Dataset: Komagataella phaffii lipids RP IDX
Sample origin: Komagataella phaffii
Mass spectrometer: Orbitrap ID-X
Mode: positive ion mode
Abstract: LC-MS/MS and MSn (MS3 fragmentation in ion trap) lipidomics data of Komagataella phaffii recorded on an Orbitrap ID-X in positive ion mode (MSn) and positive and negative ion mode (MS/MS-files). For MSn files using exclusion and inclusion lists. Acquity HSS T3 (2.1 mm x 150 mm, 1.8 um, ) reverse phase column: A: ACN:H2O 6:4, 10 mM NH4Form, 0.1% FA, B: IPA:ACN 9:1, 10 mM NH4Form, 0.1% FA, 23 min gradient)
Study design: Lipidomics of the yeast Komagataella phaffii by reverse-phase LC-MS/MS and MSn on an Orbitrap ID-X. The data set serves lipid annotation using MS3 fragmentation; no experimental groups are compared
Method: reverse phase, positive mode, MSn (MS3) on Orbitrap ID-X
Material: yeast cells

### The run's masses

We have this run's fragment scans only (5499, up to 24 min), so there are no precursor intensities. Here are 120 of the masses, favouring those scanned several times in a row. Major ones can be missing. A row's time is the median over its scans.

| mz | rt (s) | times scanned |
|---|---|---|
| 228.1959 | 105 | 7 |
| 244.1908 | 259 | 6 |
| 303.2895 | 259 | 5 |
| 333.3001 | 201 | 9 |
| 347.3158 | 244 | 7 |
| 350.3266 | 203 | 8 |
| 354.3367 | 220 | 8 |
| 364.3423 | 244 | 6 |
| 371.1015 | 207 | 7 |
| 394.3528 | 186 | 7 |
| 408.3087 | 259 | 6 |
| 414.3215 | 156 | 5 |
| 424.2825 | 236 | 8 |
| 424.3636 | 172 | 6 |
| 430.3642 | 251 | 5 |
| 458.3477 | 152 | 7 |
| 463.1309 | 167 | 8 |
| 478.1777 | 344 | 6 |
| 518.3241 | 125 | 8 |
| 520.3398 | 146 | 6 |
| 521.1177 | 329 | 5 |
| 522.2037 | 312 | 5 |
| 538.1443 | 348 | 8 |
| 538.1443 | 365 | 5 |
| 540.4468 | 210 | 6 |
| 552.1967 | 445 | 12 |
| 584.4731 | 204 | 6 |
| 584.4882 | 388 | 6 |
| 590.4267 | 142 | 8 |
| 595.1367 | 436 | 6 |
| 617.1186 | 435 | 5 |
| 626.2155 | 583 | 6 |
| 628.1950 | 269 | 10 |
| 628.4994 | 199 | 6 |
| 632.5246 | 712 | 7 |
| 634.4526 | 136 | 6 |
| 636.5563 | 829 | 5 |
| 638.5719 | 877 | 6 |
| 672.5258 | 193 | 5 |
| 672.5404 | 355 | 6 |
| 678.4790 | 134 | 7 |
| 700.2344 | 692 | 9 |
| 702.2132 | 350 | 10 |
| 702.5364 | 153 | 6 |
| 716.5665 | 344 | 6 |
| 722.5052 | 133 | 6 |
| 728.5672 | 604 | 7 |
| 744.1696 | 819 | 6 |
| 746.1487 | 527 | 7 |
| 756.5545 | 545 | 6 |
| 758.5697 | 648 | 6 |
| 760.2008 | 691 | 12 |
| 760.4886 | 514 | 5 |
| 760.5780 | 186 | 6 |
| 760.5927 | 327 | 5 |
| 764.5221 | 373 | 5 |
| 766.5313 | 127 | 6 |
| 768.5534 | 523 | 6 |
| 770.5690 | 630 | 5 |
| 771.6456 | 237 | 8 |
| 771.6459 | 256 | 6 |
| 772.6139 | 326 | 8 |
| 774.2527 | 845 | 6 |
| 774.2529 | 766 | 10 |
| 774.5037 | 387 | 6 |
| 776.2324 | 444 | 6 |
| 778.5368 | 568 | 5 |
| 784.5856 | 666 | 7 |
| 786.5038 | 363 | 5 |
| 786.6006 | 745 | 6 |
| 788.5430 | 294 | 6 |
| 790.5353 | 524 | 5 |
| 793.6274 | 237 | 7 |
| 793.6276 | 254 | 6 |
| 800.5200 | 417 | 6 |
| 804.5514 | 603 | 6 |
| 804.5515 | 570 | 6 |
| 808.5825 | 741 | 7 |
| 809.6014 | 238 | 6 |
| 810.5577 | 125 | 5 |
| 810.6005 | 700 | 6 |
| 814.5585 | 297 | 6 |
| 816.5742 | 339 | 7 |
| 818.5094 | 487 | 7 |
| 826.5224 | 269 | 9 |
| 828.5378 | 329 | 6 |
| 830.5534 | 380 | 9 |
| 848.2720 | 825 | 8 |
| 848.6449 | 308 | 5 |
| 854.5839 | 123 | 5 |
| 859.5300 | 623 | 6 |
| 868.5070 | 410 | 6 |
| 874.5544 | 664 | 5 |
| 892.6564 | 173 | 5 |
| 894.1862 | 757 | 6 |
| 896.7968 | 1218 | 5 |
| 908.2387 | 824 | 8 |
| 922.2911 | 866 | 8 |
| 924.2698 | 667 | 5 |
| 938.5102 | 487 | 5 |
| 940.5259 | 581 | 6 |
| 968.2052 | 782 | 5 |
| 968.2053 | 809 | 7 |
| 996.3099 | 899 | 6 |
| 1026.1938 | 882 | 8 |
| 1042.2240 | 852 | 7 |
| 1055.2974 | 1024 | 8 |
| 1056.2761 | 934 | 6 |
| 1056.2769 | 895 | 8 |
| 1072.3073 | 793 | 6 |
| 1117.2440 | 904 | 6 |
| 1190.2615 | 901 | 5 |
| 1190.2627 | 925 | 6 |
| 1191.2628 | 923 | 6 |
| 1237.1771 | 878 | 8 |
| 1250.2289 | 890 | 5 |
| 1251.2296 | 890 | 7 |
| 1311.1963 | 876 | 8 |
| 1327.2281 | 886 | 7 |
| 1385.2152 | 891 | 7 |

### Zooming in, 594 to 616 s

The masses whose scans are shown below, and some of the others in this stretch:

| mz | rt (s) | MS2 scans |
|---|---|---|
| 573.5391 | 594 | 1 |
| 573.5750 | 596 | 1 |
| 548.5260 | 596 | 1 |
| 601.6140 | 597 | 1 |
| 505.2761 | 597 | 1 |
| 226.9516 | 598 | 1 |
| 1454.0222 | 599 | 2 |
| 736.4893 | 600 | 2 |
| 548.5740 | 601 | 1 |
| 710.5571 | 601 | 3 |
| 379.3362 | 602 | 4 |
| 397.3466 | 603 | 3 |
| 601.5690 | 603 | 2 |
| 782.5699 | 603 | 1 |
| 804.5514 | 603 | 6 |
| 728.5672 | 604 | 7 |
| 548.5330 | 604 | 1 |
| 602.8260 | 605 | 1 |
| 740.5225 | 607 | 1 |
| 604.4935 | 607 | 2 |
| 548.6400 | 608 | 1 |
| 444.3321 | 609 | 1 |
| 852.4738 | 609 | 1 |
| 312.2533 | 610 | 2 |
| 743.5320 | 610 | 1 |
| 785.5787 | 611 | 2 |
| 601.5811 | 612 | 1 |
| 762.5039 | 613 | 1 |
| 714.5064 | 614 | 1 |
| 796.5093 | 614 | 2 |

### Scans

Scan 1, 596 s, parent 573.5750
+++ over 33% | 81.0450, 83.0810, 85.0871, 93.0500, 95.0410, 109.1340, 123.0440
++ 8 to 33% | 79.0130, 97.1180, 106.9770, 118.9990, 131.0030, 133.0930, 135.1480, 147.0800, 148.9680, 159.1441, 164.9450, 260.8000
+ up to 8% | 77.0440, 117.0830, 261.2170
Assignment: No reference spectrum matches. No formula scored well. Low-mass fragments fit 123.0440 C7H7O2+, 81.0450 C4H5N2+.

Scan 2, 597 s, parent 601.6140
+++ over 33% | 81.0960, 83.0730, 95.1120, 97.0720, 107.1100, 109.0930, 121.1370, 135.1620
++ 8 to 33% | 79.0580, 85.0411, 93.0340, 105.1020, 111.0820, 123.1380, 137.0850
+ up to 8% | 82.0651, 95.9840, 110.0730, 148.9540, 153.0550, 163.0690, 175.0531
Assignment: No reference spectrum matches. No formula scored well. Low-mass fragments fit 105.1020 C4H13N2O+, 82.0651 C5H8N+.

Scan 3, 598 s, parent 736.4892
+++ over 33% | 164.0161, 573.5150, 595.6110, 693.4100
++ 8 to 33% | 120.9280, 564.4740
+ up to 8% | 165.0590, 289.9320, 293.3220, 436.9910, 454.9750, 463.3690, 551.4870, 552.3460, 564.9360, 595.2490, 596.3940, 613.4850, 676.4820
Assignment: Best ion formula, uncertain: C39H72NNaO8P+. This ion alone may not settle the call.

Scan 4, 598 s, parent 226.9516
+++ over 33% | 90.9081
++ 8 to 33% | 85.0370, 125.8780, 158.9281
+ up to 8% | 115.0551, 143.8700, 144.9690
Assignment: Likely salt cluster ion. Confidence 0.65.

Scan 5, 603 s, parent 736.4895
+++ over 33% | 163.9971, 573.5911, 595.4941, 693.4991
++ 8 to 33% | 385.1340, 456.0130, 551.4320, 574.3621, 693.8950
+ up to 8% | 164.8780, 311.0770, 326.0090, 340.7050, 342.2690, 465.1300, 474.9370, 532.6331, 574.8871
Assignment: Best ion formula, uncertain: C39H72NNaO8P+. This ion alone may not settle the call.

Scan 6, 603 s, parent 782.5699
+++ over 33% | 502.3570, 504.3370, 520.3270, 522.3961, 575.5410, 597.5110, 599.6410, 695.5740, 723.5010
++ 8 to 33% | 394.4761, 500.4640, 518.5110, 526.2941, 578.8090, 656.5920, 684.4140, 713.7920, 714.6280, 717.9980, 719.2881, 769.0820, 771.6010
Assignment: Best ion formula, uncertain: C44H81NO8P+. This scan alone may not settle the call.

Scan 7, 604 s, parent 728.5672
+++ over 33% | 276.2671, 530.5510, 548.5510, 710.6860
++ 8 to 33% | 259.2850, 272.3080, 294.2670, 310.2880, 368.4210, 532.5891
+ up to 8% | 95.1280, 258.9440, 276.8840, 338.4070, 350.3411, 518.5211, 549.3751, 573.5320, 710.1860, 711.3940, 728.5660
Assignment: Best ion formula, uncertain: C41H78NO9+.

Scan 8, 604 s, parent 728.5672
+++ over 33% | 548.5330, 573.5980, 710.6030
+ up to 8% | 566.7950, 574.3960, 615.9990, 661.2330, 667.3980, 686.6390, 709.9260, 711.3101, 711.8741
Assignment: Best ion formula, uncertain: C41H78NO9+. This scan alone may not settle the call.

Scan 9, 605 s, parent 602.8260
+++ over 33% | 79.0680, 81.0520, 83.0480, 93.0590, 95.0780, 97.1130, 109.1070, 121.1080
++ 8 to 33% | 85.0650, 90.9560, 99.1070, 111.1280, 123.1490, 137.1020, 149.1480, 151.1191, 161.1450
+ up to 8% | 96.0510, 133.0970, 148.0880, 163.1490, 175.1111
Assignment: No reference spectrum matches. No formula scored well. Low-mass fragments fit 133.0970 C5H13N2O2+, 85.0650 C5H9O+.

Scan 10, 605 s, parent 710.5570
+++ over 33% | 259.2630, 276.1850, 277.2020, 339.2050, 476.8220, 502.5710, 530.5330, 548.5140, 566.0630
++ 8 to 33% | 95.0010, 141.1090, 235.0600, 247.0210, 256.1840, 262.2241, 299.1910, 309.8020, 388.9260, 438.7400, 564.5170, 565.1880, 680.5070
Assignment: Best ion formula, uncertain: C41H76NO8+. This ion alone may not settle the call.

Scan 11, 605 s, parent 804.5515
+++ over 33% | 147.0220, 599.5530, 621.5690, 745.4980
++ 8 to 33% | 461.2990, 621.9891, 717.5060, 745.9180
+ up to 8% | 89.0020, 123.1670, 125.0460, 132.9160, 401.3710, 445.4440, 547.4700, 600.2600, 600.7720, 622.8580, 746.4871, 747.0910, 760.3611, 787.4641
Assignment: Best ion formula, uncertain: C44H80NNaO8P+. This scan alone may not settle the call.

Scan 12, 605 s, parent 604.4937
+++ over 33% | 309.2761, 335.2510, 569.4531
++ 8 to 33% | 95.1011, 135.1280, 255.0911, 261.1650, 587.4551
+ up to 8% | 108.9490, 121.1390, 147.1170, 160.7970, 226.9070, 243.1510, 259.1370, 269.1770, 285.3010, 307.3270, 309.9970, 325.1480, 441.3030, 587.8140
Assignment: Best ion formula, uncertain: C37H66NO5+.

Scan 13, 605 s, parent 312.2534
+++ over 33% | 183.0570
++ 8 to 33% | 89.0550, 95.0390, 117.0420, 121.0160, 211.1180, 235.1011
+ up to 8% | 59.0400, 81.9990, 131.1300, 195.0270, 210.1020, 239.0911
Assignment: Best ion formula, uncertain: C18H34NO3+. This scan alone may not settle the call. Much of the strong signal is not assigned to this ion.

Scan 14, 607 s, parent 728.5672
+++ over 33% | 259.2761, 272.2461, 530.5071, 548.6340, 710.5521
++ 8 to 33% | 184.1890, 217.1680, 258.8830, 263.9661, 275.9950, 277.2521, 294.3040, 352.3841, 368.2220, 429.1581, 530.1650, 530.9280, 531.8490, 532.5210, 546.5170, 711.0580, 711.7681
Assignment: Best ion formula, uncertain: C41H78NO9+.

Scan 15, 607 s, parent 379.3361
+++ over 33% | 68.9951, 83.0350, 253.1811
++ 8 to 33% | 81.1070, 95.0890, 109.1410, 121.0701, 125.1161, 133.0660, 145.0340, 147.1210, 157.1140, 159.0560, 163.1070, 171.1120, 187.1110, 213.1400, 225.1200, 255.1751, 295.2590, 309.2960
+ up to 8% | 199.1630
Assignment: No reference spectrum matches. No formula scored well. Low-mass fragments fit 171.1120 C8H15N2O2+, 163.1070 C6H15N2O3+.

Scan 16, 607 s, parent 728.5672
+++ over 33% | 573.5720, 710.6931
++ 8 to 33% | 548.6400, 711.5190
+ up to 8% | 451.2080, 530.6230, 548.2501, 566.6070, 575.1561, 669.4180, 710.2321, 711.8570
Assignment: Best ion formula, uncertain: C41H78NO9+. This scan alone may not settle the call. Much of the strong signal is not assigned to this ion.

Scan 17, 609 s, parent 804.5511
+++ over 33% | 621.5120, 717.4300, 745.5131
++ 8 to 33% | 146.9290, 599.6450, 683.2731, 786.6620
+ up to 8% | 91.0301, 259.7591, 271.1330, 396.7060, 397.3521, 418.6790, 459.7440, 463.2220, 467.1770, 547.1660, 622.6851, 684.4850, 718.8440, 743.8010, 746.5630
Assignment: Tentatively the lipid PC 36:4 (C44H80NO8P, [M+Na]+). This scan alone may not settle the call. Confidence 0.65.
Fragment ions:
- 271.1330 C17H19O3+
- 463.2220 C23H37NaO6P+
- 745.5131 C42H75NaO7P+ loss of C2H5NO

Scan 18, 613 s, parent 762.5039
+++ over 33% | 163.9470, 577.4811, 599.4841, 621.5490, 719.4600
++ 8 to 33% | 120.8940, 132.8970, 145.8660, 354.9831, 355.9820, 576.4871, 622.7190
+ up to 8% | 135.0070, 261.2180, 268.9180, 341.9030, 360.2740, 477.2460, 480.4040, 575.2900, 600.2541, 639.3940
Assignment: Best ion formula, uncertain: C41H74NNaO8P+.

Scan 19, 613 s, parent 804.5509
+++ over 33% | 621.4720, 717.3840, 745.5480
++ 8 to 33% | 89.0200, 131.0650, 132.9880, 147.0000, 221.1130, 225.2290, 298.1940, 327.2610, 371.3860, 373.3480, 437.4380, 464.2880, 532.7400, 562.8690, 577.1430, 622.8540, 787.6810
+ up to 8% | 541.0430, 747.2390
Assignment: Best ion formula, uncertain: C44H80NNaO8P+. This scan alone may not settle the call.

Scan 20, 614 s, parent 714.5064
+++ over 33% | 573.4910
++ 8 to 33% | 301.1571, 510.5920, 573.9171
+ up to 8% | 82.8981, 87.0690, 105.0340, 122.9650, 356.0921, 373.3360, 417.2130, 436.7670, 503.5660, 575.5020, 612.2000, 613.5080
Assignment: Best ion formula, uncertain: C39H73NO8P+.

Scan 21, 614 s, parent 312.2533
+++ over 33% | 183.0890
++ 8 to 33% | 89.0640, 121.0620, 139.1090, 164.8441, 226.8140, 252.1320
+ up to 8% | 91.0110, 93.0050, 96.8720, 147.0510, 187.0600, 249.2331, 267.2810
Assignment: Best ion formula, uncertain: C18H34NO3+.

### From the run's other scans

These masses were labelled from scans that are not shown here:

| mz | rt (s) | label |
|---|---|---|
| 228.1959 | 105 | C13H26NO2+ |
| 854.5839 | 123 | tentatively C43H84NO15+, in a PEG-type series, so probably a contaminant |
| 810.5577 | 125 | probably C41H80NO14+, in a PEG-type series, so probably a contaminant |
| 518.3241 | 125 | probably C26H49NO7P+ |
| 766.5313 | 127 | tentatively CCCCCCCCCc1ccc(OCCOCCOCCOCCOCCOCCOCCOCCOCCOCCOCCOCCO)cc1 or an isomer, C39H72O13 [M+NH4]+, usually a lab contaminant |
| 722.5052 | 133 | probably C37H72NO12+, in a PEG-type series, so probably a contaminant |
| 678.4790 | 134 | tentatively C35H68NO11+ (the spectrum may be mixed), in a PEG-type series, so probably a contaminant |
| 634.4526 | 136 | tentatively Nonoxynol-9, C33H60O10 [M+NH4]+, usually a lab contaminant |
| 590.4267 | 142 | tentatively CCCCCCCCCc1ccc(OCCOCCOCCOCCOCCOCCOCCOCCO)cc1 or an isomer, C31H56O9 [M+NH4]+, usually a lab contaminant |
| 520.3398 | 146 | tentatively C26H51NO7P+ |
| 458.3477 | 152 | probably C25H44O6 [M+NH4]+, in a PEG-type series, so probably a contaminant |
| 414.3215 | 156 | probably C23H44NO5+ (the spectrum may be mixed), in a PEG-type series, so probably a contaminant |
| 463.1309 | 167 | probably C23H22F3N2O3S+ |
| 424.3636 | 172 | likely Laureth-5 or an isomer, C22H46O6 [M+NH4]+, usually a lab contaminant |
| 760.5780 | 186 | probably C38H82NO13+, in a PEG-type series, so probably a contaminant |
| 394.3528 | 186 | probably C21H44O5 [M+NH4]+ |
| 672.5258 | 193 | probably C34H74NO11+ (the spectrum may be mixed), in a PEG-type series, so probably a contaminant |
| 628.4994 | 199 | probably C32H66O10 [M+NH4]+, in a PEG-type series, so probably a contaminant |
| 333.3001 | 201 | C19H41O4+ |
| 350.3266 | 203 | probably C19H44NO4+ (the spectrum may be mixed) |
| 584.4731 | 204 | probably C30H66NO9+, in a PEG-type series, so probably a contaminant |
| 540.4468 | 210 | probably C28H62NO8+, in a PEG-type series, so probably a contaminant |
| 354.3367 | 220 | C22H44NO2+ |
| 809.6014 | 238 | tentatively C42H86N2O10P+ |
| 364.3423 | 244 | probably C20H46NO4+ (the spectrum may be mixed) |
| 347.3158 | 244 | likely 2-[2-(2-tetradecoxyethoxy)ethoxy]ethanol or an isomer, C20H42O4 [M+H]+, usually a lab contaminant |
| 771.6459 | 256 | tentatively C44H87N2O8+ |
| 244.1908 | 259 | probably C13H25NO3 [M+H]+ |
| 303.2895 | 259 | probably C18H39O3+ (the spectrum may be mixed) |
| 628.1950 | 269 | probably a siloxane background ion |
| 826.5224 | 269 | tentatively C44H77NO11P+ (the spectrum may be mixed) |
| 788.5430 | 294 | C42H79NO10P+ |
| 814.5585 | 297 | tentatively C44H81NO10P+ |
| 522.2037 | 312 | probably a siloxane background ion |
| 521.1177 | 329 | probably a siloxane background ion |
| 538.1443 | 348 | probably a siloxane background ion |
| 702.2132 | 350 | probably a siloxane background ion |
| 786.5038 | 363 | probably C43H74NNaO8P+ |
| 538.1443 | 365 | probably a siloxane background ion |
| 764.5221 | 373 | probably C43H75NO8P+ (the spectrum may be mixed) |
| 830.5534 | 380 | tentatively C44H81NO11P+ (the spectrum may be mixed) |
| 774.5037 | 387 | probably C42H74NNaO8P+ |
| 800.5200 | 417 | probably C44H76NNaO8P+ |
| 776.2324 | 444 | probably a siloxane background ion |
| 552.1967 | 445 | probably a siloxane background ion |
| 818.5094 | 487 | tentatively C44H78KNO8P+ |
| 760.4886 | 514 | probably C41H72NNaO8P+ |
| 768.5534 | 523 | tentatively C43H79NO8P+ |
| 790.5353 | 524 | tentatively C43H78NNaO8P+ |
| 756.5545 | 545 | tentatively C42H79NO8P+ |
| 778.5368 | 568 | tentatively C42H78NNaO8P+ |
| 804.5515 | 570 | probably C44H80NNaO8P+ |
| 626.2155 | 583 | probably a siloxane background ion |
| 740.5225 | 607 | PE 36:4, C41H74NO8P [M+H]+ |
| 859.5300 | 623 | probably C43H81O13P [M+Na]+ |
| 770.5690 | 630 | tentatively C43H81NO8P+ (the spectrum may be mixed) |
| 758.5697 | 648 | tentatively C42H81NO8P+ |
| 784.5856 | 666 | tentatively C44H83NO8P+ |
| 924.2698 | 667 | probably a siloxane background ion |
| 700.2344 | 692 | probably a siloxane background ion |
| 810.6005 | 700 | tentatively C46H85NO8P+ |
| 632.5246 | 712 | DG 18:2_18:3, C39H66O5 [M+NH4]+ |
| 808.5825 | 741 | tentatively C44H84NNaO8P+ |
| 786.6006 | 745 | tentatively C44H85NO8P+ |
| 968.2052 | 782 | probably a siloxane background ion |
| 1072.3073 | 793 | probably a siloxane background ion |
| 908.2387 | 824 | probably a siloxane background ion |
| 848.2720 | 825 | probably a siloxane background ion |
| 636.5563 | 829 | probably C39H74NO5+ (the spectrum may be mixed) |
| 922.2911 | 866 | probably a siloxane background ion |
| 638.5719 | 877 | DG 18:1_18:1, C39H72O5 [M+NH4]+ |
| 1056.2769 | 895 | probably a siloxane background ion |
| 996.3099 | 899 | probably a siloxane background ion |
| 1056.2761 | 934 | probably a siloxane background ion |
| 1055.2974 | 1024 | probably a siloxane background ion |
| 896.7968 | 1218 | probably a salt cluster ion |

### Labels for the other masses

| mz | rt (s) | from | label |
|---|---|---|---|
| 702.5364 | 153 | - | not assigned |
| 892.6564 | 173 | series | likely a PEG-type polymer or detergent, in a series with steps of C2H4O |
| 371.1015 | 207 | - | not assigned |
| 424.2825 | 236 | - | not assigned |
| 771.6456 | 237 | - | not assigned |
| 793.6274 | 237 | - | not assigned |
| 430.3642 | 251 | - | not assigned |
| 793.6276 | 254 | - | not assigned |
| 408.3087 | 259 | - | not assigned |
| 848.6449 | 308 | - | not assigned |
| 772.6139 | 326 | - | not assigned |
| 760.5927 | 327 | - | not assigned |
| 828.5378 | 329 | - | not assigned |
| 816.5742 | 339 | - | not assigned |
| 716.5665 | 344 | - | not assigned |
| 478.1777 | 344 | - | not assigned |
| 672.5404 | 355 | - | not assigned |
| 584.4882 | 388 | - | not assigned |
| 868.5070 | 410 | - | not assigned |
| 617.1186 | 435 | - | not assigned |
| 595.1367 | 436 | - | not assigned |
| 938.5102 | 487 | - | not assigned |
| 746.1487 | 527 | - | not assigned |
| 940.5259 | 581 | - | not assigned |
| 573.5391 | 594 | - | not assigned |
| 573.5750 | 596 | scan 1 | not assigned |
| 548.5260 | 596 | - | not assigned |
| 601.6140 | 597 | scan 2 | not assigned |
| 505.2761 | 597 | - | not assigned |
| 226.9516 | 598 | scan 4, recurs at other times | probably a salt cluster ion (perhaps background, or a peak's tail) |
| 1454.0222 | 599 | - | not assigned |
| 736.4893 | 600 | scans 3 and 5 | tentatively C39H72NNaO8P+ |
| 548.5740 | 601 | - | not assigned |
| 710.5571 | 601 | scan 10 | tentatively C41H76NO8+ |
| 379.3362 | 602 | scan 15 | not assigned |
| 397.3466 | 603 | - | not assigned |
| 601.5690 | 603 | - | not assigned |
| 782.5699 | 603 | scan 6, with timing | probably [M+H]+ of the molecule that gives 804.5514 (tentatively PC 36:4) |
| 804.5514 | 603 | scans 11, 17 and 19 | tentatively PC 36:4, C44H80NO8P [M+Na]+ |
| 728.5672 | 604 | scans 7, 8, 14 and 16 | tentatively C41H78NO9+ |
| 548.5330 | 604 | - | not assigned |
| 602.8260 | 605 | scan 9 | not assigned |
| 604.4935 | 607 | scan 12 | tentatively C37H66NO5+ |
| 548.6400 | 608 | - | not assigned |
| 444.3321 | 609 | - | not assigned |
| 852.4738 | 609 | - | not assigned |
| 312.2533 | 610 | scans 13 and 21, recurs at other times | tentatively C18H34NO3+ (the spectrum may be mixed) (perhaps background, or a peak's tail) |
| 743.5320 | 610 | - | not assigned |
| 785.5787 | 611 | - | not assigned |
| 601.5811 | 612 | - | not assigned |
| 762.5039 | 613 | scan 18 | tentatively C41H74NNaO8P+ |
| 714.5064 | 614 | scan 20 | tentatively C39H73NO8P+ |
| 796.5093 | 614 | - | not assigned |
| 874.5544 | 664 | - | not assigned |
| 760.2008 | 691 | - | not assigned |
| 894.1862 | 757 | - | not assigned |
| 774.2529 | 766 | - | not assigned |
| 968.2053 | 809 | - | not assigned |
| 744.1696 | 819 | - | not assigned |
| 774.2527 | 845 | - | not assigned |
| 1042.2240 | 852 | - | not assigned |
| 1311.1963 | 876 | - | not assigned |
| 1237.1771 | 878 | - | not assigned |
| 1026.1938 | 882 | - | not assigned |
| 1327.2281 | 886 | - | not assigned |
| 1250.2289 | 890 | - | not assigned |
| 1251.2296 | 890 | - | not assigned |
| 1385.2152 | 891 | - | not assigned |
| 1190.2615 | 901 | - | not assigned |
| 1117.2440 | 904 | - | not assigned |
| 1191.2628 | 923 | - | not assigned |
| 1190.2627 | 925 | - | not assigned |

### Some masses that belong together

- At 603 s, 2 masses probably come from one molecule, tentatively PC 36:4 (C44H80NO8P): 804.5514 [M+Na]+ and 782.5699 [M+H]+.